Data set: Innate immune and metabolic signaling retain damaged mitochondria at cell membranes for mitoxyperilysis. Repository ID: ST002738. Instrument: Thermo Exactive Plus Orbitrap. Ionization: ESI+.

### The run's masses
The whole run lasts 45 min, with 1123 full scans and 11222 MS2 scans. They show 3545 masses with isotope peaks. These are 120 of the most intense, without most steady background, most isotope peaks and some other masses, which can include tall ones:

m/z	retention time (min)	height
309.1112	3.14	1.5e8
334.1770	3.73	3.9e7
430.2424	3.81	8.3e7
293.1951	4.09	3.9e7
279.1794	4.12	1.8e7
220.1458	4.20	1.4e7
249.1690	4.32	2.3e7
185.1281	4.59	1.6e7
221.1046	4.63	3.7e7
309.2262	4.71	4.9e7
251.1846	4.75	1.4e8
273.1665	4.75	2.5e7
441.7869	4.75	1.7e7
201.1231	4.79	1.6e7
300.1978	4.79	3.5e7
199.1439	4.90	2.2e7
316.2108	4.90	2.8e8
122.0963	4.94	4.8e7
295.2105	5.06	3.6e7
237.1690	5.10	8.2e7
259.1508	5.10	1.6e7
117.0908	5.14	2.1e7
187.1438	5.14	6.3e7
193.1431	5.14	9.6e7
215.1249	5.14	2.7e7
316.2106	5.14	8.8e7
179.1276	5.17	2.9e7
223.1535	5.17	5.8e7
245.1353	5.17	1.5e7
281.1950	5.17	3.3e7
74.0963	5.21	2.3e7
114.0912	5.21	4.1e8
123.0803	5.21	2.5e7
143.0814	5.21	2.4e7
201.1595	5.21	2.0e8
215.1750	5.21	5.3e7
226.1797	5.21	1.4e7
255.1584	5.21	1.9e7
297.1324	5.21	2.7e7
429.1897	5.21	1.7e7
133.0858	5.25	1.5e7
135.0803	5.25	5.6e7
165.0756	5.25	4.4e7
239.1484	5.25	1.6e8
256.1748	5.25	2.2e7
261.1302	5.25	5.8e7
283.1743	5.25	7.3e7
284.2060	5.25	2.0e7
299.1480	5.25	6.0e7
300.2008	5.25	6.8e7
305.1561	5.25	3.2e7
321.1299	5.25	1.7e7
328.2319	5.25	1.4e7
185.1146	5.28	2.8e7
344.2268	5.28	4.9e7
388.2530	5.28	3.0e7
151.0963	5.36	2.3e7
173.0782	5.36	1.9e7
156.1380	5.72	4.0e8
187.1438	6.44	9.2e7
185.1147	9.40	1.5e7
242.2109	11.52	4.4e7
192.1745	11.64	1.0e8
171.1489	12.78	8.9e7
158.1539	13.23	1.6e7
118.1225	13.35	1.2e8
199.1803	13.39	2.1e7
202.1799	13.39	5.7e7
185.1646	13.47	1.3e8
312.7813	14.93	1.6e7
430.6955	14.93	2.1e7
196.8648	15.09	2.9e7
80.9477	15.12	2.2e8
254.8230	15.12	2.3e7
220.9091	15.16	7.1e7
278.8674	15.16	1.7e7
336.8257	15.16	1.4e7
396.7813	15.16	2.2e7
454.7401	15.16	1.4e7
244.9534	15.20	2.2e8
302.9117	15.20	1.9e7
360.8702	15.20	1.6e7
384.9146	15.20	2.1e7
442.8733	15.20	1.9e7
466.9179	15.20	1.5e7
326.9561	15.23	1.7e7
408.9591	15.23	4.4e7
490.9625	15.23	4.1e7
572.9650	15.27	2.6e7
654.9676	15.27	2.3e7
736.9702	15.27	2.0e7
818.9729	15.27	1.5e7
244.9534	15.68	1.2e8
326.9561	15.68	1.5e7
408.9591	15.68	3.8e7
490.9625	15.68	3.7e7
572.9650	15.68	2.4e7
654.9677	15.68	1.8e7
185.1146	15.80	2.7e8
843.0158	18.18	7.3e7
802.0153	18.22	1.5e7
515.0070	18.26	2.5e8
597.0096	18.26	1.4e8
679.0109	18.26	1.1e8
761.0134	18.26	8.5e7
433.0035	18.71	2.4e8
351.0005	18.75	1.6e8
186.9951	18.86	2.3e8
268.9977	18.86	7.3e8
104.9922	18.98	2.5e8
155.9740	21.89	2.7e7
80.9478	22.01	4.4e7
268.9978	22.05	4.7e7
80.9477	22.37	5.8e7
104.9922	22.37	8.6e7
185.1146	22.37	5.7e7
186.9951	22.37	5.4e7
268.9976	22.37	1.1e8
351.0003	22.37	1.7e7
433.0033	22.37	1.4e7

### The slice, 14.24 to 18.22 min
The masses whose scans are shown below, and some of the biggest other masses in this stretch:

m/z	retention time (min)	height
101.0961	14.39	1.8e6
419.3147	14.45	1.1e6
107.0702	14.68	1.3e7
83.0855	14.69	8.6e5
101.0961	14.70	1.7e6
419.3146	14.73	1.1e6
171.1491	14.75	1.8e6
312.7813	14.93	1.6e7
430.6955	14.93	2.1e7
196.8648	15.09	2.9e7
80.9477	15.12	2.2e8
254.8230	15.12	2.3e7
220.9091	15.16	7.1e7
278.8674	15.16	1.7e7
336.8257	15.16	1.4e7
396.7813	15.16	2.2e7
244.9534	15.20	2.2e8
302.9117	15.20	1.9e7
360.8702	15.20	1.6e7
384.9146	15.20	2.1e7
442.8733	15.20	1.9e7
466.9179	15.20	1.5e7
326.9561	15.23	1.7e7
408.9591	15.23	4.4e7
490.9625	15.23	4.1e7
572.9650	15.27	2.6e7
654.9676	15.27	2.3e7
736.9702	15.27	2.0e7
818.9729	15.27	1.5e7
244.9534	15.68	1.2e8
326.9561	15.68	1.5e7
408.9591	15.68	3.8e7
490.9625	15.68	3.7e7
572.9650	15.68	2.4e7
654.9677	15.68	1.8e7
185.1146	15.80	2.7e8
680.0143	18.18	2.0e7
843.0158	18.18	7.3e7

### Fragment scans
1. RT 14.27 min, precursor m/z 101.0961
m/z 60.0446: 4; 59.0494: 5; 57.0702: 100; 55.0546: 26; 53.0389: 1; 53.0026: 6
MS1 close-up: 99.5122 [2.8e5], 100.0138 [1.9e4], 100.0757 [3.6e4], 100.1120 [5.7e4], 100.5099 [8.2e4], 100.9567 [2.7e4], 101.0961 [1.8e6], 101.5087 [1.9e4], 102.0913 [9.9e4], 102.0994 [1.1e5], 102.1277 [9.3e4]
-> Likely formula C6H12O ([M+H]+, ion C6H13O+). Class: Organooxygen compounds.
Chance of each structure:
- n-Butyl vinyl ether, C=COCCCC as [M+H]+ (9%)
- 2-Butoxyethanol, CCCCOCCO as [M+H-H2O]+ (4%)
- 1-ethenoxy-2-methylpropane, C=COCC(C)C as [M+H]+ (4%)
- 3-methylpentanal, CCC(C)CC=O as [M+H]+ (3%)
- 3,3-Dimethylbutyraldehyde, CC(C)(C)CC=O as [M+H]+ (3%)
- something else (77%)
Peak formulas, by exact mass:
- 55.0546 C4H7+ (C2H6O lost)
- 57.0702 C4H9+ (C2H4O lost)
- 59.0494 C3H7O+ (C3H6 lost)

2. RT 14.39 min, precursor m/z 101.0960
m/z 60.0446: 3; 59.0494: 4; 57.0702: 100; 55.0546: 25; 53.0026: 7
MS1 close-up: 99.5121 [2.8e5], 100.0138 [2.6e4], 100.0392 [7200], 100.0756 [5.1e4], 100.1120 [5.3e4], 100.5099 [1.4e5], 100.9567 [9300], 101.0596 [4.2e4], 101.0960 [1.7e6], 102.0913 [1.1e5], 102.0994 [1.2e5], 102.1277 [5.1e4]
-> Likely formula C6H12O ([M+H]+, ion C6H13O+). Class: Organooxygen compounds.
Chance of each structure:
- n-Butyl vinyl ether, C=COCCCC as [M+H]+ (9%)
- 2-Butoxyethanol, CCCCOCCO as [M+H-H2O]+ (4%)
- 1-ethenoxy-2-methylpropane, C=COCC(C)C as [M+H]+ (4%)
- 3-methylpentanal, CCC(C)CC=O as [M+H]+ (3%)
- 3,3-Dimethylbutyraldehyde, CC(C)(C)CC=O as [M+H]+ (3%)
- something else (77%)
Peak formulas, by exact mass:
- 55.0546 C4H7+ (C2H6O lost)
- 57.0702 C4H9+ (C2H4O lost)
- 59.0494 C3H7O+ (C3H6 lost)

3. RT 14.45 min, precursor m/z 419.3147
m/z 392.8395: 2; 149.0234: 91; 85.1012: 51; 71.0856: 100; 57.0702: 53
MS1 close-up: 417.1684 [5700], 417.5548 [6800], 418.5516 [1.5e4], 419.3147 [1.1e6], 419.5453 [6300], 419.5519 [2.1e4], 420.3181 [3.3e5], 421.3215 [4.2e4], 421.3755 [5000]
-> The ion is best explained as C26H43O4+.
Peak formulas, by exact mass:
- 57.0702 C4H9+
- 71.0856 C5H11+
- 85.1012 C6H13+
- 149.0234 C8H5O3+

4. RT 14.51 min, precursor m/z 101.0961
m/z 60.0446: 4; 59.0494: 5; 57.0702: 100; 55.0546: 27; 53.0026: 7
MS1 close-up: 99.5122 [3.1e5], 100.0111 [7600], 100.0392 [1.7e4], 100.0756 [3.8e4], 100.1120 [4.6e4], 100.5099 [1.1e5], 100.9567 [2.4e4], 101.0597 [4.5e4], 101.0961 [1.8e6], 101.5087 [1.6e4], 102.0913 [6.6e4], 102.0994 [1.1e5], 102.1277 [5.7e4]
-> Likely formula C6H12O ([M+H]+, ion C6H13O+).
Chance of each structure:
- n-Butyl vinyl ether, C=COCCCC as [M+H]+ (9%)
- 2-Butoxyethanol, CCCCOCCO as [M+H-H2O]+ (4%)
- 1-ethenoxy-2-methylpropane, C=COCC(C)C as [M+H]+ (4%)
- 3-methylpentanal, CCC(C)CC=O as [M+H]+ (3%)
- 3,3-Dimethylbutyraldehyde, CC(C)(C)CC=O as [M+H]+ (3%)
- something else (77%)
Peak formulas, by exact mass:
- 55.0546 C4H7+ (C2H6O lost)
- 57.0702 C4H9+ (C2H4O lost)
- 59.0494 C3H7O+ (C3H6 lost)

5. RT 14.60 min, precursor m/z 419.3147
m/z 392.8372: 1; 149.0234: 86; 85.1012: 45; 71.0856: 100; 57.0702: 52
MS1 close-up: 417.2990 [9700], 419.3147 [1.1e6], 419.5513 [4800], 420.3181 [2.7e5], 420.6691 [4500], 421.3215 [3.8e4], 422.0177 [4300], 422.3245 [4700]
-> Formula only (level 4): ion C26H43O4+; adduct uncertain.
Peak formulas, by exact mass:
- 57.0702 C4H9+
- 71.0856 C5H11+
- 85.1012 C6H13+
- 149.0234 C8H5O3+

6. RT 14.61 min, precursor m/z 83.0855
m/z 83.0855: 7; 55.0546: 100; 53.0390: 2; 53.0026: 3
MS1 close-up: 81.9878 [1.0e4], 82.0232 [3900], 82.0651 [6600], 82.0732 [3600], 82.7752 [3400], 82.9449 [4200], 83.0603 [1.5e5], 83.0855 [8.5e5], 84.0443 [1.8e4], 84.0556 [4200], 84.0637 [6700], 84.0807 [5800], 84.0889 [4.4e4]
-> Ion formula C6H11+; adduct and structure open.
Peak formulas, by exact mass:
- 55.0546 C4H7+ (C2H4 lost)
- 83.0855 precursor

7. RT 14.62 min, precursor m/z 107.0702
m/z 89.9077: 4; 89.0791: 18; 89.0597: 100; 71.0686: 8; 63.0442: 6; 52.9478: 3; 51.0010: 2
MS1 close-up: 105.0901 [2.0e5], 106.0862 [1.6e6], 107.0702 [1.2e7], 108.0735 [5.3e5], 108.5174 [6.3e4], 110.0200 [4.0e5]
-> Likely formula C4H10O3 ([M+H]+, ion C4H11O3+). Class: Organooxygen compounds.
Chance of each structure for C4H10O3 [M+H]+:
- Diethylene glycol, OCCOCCO (47%)
- something else (53%)
Peak formulas, by exact mass:
- 63.0442 C2H7O2+ (C2H4O lost)
- 89.0597 C4H9O2+ (H2O lost)

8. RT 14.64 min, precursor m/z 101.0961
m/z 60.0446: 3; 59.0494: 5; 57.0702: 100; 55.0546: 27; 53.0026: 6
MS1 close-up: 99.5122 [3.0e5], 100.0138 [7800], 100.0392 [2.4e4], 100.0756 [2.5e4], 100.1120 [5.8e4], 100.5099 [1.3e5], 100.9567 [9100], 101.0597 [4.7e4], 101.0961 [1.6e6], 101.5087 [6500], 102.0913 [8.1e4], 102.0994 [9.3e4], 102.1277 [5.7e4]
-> Likely formula C6H12O ([M+H]+, ion C6H13O+).
Chance of each structure:
- n-Butyl vinyl ether, C=COCCCC as [M+H]+ (9%)
- 2-Butoxyethanol, CCCCOCCO as [M+H-H2O]+ (4%)
- 1-ethenoxy-2-methylpropane, C=COCC(C)C as [M+H]+ (4%)
- 3-methylpentanal, CCC(C)CC=O as [M+H]+ (3%)
- 3,3-Dimethylbutyraldehyde, CC(C)(C)CC=O as [M+H]+ (3%)
- something else (77%)
Peak formulas, by exact mass:
- 55.0546 C4H7+ (C2H6O lost)
- 57.0702 C4H9+ (C2H4O lost)
- 59.0494 C3H7O+ (C3H6 lost)

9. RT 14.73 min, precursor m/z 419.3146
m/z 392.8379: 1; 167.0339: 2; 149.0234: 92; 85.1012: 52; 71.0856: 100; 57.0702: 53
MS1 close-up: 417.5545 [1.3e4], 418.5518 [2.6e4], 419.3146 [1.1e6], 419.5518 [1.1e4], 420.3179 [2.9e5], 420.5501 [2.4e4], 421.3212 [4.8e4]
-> Level 4: C26H43O4+.
Peak formulas, by exact mass:
- 57.0702 C4H9+
- 71.0856 C5H11+
- 85.1012 C6H13+
- 149.0234 C8H5O3+

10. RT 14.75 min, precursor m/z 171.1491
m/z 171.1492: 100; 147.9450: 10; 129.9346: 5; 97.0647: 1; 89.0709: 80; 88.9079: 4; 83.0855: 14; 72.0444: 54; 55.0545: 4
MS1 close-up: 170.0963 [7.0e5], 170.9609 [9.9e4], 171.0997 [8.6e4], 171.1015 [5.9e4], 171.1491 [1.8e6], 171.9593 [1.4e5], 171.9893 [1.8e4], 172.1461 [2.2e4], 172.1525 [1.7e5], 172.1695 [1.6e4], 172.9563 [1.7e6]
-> Likely formula C9H18N2O ([M+H]+, ion C9H19N2O+).
Chance of each structure for C9H18N2O [M+H]+:
- 3-Cyclohexyl-1,1-dimethylurea, CN(C)C(=O)NC1CCCCC1 (36%)
- something else (64%)
Peak formulas, by exact mass:
- 55.0545 C4H7+
- 72.0444 C3H6NO+ (C6H13N lost)
- 83.0855 C6H11+ (C3H8N2O lost)
- 89.0709 C3H9N2O+ (C6H10 lost)
- 171.1492 precursor

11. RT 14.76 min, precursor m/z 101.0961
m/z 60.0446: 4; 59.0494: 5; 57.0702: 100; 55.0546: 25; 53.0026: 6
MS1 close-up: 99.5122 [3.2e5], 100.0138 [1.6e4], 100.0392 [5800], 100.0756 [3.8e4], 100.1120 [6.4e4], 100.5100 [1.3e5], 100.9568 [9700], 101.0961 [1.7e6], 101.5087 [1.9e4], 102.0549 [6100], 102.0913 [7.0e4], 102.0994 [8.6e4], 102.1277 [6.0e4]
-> Likely formula C6H12O ([M+H]+, ion C6H13O+).
Chance of each structure:
- n-Butyl vinyl ether, C=COCCCC as [M+H]+ (9%)
- 2-Butoxyethanol, CCCCOCCO as [M+H-H2O]+ (4%)
- 1-ethenoxy-2-methylpropane, C=COCC(C)C as [M+H]+ (4%)
- 3-methylpentanal, CCC(C)CC=O as [M+H]+ (3%)
- 3,3-Dimethylbutyraldehyde, CC(C)(C)CC=O as [M+H]+ (3%)
- something else (77%)
Peak formulas, by exact mass:
- 55.0546 C4H7+ (C2H6O lost)
- 57.0702 C4H9+ (C2H4O lost)
- 59.0494 C3H7O+ (C3H6 lost)

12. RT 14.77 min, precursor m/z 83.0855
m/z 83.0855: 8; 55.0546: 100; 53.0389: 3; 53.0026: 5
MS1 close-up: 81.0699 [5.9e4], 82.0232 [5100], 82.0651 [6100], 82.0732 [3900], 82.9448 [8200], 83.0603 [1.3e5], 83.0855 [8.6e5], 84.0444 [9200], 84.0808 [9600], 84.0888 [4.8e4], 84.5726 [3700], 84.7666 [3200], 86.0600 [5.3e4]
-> Ion formula C6H11+; adduct and structure open.
Peak formulas, by exact mass:
- 55.0546 C4H7+ (C2H4 lost)
- 83.0855 precursor

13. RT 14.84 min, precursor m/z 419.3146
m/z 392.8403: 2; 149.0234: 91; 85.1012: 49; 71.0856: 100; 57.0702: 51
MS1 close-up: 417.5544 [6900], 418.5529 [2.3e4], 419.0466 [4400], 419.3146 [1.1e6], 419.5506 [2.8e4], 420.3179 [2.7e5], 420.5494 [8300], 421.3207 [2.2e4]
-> Level 4: C26H43O4+.
Peak formulas, by exact mass:
- 57.0702 C4H9+
- 71.0856 C5H11+
- 85.1012 C6H13+
- 149.0234 C8H5O3+

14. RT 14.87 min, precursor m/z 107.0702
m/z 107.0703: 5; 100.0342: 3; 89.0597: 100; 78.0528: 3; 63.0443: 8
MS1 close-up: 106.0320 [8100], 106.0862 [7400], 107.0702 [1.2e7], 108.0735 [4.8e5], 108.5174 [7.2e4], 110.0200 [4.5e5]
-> Ion formula C4H11O3+; adduct and structure open.
Chance of each structure for C4H10O3 [M+H]+:
- Diethylene glycol, OCCOCCO (11%)
- 1,2,4-Butanetriol, OCCC(O)CO (7%)
- something else (82%)
Peak formulas, by exact mass:
- 63.0443 C2H7O2+ (C2H4O lost)
- 89.0597 C4H9O2+ (H2O lost)
- 107.0703 precursor

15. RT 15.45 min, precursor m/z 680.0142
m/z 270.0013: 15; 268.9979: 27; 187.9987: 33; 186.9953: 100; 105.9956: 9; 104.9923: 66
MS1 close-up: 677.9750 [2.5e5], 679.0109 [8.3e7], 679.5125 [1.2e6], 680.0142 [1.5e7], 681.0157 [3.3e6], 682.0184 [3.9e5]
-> C19H15FN7O18S+ fits the precursor's mass; [M+H]+ of C19H14FN7O18S. Structure not assigned.

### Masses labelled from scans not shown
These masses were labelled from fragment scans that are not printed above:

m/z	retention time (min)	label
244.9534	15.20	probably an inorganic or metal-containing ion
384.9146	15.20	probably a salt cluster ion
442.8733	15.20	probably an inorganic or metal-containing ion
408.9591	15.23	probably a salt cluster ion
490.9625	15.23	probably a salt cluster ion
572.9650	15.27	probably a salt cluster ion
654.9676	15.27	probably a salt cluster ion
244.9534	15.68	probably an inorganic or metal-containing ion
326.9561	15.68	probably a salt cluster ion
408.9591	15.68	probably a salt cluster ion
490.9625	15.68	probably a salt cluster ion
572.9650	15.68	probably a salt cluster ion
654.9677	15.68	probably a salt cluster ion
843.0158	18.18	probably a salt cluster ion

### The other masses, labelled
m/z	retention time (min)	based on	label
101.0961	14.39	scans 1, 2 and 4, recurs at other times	probably C6H12O [M+H]+ (perhaps background, or a peak's tail)
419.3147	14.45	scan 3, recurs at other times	C26H43O4+ (perhaps background, or a peak's tail)
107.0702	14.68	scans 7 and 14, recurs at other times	probably C4H10O3 [M+H]+ (perhaps background, or a peak's tail)
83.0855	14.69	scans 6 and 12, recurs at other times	C6H11+ (perhaps background, or a peak's tail)
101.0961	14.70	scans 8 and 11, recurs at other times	probably C6H12O [M+H]+ (perhaps background, or a peak's tail)
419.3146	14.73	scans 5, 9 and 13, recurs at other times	C26H43O4+ (perhaps background, or a peak's tail)
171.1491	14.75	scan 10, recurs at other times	probably C9H18N2O [M+H]+ (perhaps background, or a peak's tail)
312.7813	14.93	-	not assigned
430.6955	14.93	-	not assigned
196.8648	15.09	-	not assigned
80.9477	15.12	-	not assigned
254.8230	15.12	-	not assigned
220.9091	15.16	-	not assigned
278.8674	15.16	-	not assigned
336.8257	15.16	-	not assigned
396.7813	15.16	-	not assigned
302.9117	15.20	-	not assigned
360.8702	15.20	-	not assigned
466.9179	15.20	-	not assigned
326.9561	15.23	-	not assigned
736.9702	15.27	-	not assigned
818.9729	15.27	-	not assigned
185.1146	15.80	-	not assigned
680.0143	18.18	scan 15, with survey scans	probably an isotope peak of 679.0109, and not the ion that its scan alone suggests